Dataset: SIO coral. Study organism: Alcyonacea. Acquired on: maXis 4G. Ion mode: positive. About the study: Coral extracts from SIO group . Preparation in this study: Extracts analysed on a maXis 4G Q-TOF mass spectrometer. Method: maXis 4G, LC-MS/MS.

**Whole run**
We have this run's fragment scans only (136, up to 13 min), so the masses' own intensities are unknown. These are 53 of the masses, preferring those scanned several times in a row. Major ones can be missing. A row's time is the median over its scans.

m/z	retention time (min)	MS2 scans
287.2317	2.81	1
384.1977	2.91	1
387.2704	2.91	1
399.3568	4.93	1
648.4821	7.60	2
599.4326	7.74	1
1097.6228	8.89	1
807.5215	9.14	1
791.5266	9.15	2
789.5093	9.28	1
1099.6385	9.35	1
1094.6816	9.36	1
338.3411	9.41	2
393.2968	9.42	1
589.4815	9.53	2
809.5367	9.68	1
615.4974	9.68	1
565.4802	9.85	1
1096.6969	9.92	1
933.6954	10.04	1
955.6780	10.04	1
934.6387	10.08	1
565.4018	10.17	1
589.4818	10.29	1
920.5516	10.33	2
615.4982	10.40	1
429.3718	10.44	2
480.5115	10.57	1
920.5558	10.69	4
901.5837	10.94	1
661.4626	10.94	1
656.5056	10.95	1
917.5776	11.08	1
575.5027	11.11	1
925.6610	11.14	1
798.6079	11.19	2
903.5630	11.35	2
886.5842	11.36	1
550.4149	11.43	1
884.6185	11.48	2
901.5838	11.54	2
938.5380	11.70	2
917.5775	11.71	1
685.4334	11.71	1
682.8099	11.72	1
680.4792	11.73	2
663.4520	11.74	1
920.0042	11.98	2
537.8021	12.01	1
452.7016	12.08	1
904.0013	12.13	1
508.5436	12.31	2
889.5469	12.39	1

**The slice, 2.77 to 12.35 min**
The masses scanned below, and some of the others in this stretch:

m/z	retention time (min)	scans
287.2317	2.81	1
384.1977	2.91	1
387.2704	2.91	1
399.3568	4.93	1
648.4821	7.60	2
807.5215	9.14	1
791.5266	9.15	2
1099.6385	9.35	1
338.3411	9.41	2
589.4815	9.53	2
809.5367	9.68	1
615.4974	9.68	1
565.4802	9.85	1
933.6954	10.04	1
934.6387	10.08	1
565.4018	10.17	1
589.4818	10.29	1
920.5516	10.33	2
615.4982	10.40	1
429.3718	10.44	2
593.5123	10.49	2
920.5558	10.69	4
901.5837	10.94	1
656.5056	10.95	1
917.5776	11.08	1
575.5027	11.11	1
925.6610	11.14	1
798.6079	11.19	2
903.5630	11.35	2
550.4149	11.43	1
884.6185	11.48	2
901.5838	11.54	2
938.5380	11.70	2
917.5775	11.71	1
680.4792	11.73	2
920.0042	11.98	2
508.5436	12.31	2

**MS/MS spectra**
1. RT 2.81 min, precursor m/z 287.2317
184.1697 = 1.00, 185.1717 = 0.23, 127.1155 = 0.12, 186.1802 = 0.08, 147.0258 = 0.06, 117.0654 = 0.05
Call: Ranked ion formulas (unconfirmed): C15H31N2O3+ 0.25. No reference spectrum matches.

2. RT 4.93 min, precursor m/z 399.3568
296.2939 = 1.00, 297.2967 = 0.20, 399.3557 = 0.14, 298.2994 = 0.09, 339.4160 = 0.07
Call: Likely pendecamaine, CCCCCCCCCCCCCCCC(=O)NCCC[N+](C)(C)CC(=O)[O-] or a close isomer (C23H46N2O3, [M+H]+). (p = 0.80). Class: Carboxylic acids and derivatives.
Annotated peaks: 399.3557 precursor; 296.2939 C19H38NO+

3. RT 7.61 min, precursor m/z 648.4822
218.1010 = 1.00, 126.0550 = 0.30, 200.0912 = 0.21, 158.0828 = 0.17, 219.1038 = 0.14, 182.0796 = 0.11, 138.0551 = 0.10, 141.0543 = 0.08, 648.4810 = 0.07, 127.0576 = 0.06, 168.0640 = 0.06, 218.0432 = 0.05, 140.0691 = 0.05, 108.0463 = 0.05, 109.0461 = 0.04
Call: Small ions: 141.0543 C7H9O3+, 138.0551 C7H8NO2+, 126.0550 C6H8NO2+. No confident formula. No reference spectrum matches.

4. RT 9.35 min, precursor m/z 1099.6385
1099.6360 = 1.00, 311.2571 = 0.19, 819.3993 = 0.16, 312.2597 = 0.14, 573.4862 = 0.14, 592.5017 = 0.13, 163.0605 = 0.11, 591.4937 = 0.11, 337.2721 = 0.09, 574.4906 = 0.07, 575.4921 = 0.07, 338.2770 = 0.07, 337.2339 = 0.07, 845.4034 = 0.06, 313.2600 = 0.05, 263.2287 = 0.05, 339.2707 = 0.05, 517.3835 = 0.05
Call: No confident formula. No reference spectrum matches.

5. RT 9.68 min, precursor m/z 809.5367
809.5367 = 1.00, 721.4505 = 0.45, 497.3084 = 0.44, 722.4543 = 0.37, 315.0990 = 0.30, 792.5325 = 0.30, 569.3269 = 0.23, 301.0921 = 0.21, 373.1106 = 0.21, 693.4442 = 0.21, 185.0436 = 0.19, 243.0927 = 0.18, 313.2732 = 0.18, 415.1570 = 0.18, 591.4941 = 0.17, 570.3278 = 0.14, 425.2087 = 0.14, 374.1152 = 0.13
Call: No confident formula. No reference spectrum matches.

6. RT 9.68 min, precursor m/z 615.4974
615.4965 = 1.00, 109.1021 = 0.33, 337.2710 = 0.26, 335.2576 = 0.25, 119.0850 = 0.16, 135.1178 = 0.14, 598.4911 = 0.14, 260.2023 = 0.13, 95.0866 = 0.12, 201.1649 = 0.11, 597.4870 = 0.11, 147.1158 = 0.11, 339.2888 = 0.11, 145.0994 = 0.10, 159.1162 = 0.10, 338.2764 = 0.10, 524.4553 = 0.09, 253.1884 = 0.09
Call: Composition C39H67O5+; not identified further.

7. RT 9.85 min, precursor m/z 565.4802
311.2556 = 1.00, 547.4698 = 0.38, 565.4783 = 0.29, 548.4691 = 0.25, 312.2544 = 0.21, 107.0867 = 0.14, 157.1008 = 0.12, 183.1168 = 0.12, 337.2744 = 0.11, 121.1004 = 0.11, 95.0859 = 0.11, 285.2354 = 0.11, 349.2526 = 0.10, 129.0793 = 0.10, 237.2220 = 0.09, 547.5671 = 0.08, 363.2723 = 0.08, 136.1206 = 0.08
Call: Best ion formula, uncertain: C35H65O5+.
Annotated peaks: 565.4783 precursor; 547.4698 C35H63O4+ (loss of H2O); 337.2744 C21H37O3+; 311.2556 C19H35O3+; 183.1168 C14H15+; 157.1008 C12H13+; 121.1004 C9H13+; 95.0859 C7H11+

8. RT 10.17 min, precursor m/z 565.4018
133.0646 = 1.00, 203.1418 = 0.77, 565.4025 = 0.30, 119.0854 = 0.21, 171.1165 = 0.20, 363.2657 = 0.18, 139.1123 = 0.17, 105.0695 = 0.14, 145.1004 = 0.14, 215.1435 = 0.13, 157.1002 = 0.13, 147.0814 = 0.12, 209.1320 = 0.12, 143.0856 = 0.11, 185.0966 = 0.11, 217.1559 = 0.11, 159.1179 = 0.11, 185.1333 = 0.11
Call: Tentatively Canthaxanthin (Euglenanone), CC(C=CC=C(C)C=CC1=C(C)C(=O)CCC1(C)C)=CC=CC=C(C)C=CC=C(C)C=CC1=C(C)C(=O)CCC1(C)C (C40H52O2, [M+H]+). (p = 0.70). Class: Prenol lipids.
Annotated peaks: 565.4025 precursor; 363.2657 C26H35O+; 215.1435 C15H19O+; 209.1320 C16H17+; 203.1418 C14H19O+; 171.1165 C13H15+; 157.1002 C12H13+; 145.1004 C11H13+; 143.0856 C11H11+; 139.1123 C9H15O+; 133.0646 C9H9O+; 119.0854 C9H11+; 105.0695 C8H9+
Structure candidates for C40H52O2 [M+H]+, most likely first: Canthaxanthin (Euglenanone), CC(C=CC=C(C)C=CC1=C(C)C(=O)CCC1(C)C)=CC=CC=C(C)C=CC=C(C)C=CC1=C(C)C(=O)CCC1(C)C, p=0.70; CC(C=CC=C(C)C=CC1=CC(=O)C(C)CC1(C)C)=CC=CC=C(C)C=CC=C(C)C=CC1=C(C)C(=O)CCC1(C)C, p=0.05; CC(C=CC=C(C)C=CC1=C(C)C(=O)CCC1(C)C)=CC=CC=C(C)C=CC=C(C)C=CC1C=C(C)C(=O)CC1(C)C, p=0.03; none of these, p=0.22

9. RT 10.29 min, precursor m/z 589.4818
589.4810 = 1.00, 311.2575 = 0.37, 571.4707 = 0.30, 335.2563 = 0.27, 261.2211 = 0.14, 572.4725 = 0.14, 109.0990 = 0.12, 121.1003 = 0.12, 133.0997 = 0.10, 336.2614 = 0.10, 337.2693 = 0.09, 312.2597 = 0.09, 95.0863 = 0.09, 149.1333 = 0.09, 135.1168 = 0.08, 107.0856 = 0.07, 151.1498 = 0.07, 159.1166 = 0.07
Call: Ion C37H65O5+, likely [M+H]+ of C37H64O5; structure open. (p = 0.92). Class: Glycerolipids. A better scan would help confirm this.
Annotated peaks: 589.4810 precursor; 571.4707 C37H63O4+ (loss of H2O); 335.2563 C21H35O3+; 311.2575 C19H35O3+; 261.2211 C18H29O+; 159.1166 C12H15+; 135.1168 C10H15+; 121.1003 C9H13+; 107.0856 C8H11+

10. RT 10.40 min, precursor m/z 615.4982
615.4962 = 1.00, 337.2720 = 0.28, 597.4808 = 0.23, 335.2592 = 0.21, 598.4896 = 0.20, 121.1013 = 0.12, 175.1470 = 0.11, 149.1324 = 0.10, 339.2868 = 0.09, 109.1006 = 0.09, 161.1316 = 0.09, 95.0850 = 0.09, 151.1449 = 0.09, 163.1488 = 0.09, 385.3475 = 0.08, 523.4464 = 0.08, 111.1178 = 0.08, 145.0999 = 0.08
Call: Best ion formula, uncertain: C39H67O5+.

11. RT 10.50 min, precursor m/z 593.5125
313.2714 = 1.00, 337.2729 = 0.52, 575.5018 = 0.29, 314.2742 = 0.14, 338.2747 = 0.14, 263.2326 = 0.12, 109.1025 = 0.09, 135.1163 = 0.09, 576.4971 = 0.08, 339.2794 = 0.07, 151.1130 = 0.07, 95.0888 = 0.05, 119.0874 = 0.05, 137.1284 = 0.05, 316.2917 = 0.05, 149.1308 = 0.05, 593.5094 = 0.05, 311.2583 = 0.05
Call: Neutral losses: H2O to 575.5018. Ranked ion formulas (unconfirmed): C37H69O5+ 0.95. The first would be C37H68O5 as [M+H]+. Under C37H69O5+: assigned ions: 575.5018 C37H67O4+, 337.2729 C21H37O3+, 313.2714 C19H37O3+, 311.2583 C19H35O3+, 135.1163 C10H15+. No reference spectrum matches.

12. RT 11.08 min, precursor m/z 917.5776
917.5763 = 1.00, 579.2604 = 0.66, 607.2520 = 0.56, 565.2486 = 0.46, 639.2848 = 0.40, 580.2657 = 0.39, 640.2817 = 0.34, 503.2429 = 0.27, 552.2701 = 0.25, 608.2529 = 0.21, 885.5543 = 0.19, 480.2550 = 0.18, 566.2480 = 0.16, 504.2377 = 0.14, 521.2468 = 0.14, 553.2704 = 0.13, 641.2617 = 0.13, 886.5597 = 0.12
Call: Best ion formula, uncertain: C56H77N4O7+. (p = 0.63).
Annotated peaks: 917.5763 precursor; 886.5597 C55H74N4O6+•; 885.5543 C55H73N4O6+ (loss of CH4O); 607.2520 C35H35N4O6+; 580.2657 C36H38NO6+; 579.2604 C34H35N4O5+; 566.2480 C33H34N4O5+•; 504.2377 C30H34NO6+
Structure candidates for C56H76N4O7 [M+H]+, most likely first: C=Cc1c(C)c2cc3nc(c4c5nc(cc6[nH]c(cc1[nH]2)c(C)c6CC)C(C)=C5C(=O)OC4(OC)C(=O)OC)C(CCC(=O)OCC=C(C)CCCC(C)CCCC(C)CCCC(C)C)C3C, p=0.50; none of these, p=0.50

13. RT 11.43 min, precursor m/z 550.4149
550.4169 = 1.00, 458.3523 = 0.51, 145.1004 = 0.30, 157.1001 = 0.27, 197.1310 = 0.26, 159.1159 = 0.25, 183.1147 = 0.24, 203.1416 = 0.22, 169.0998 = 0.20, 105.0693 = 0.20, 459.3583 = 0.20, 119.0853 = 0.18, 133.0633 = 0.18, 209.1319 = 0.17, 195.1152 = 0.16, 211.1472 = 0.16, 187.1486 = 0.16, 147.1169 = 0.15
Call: Small ions: 169.0998 C13H13+, 159.1159 C12H15+, 157.1001 C12H13+, 147.1169 C11H15+, 145.1004 C11H13+, 119.0853 C9H11+, 105.0693 C8H9+. No confident formula. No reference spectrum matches.

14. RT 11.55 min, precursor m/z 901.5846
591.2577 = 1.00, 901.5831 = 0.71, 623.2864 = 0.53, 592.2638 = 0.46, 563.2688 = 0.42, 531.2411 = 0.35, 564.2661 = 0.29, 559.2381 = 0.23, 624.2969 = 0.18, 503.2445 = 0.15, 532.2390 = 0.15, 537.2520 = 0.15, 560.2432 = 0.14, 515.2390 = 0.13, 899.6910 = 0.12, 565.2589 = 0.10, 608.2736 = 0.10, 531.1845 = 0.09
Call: Ion C56H77N4O6+, likely [M+H]+ of C56H76N4O6; structure open. (p = 0.71).
Annotated peaks: 901.5831 precursor; 623.2864 C36H39N4O6+; 608.2736 C36H38N3O6+; 591.2577 C35H35N4O5+; 565.2589 C36H37O6+; 560.2432 C36H34NO5+; 537.2520 C34H35NO5+•; 531.2411 C35H33NO4+•; 515.2390 C32H35O6+; 503.2445 C32H31N4O2+
Structure candidates for C56H76N4O6 [M+H]+, most likely first: C=CC1=C(C)C2=NC1=CC1=NC(=CC3=C(C)C4=C(O)C(OC)(C(=O)OC)C(=C5NC(=C2)C(C)C5CCC(=O)OCC=C(C)CCCC(C)CCCC(C)CCCC(C)C)C4=N3)C(CC)=C1C, p=0.19; none of these, p=0.81

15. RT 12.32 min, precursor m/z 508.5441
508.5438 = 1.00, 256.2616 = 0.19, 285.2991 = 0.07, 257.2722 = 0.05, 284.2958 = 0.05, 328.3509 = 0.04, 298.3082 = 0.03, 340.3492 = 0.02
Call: Ion C34H70NO+, likely [M+H]+ of C34H69NO; structure open.

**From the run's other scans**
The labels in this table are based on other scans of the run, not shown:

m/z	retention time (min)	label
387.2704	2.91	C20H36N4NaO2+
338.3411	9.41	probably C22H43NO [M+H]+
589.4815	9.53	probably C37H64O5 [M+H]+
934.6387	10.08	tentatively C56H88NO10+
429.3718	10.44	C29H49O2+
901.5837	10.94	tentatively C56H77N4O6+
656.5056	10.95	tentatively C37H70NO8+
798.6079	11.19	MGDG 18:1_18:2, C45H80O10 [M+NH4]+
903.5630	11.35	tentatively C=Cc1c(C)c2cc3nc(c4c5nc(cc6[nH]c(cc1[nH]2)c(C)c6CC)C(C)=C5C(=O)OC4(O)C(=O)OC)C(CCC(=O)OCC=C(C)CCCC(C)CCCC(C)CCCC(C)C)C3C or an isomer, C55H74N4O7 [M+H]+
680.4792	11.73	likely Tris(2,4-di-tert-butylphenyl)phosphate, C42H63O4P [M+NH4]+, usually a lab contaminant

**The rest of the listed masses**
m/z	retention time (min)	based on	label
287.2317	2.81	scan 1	not assigned
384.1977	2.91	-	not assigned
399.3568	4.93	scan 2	likely pendecamaine or an isomer, C23H46N2O3 [M+H]+, usually a lab contaminant
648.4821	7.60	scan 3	not assigned
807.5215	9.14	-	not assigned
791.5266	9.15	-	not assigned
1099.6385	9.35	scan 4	not assigned
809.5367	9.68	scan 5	not assigned
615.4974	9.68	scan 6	probably C39H67O5+
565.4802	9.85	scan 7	tentatively C35H65O5+
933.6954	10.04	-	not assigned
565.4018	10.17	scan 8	tentatively Canthaxanthin (Euglenanone), C40H52O2 [M+H]+
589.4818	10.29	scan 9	probably C37H64O5 [M+H]+
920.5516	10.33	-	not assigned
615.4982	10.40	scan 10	tentatively C39H67O5+
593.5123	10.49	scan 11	not assigned
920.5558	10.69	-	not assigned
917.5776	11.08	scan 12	tentatively C56H77N4O7+
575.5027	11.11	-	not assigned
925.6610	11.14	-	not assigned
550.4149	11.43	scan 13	not assigned
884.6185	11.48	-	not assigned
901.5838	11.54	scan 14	probably C56H76N4O6 [M+H]+
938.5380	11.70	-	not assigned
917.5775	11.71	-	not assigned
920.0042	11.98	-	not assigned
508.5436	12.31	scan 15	probably C34H69NO [M+H]+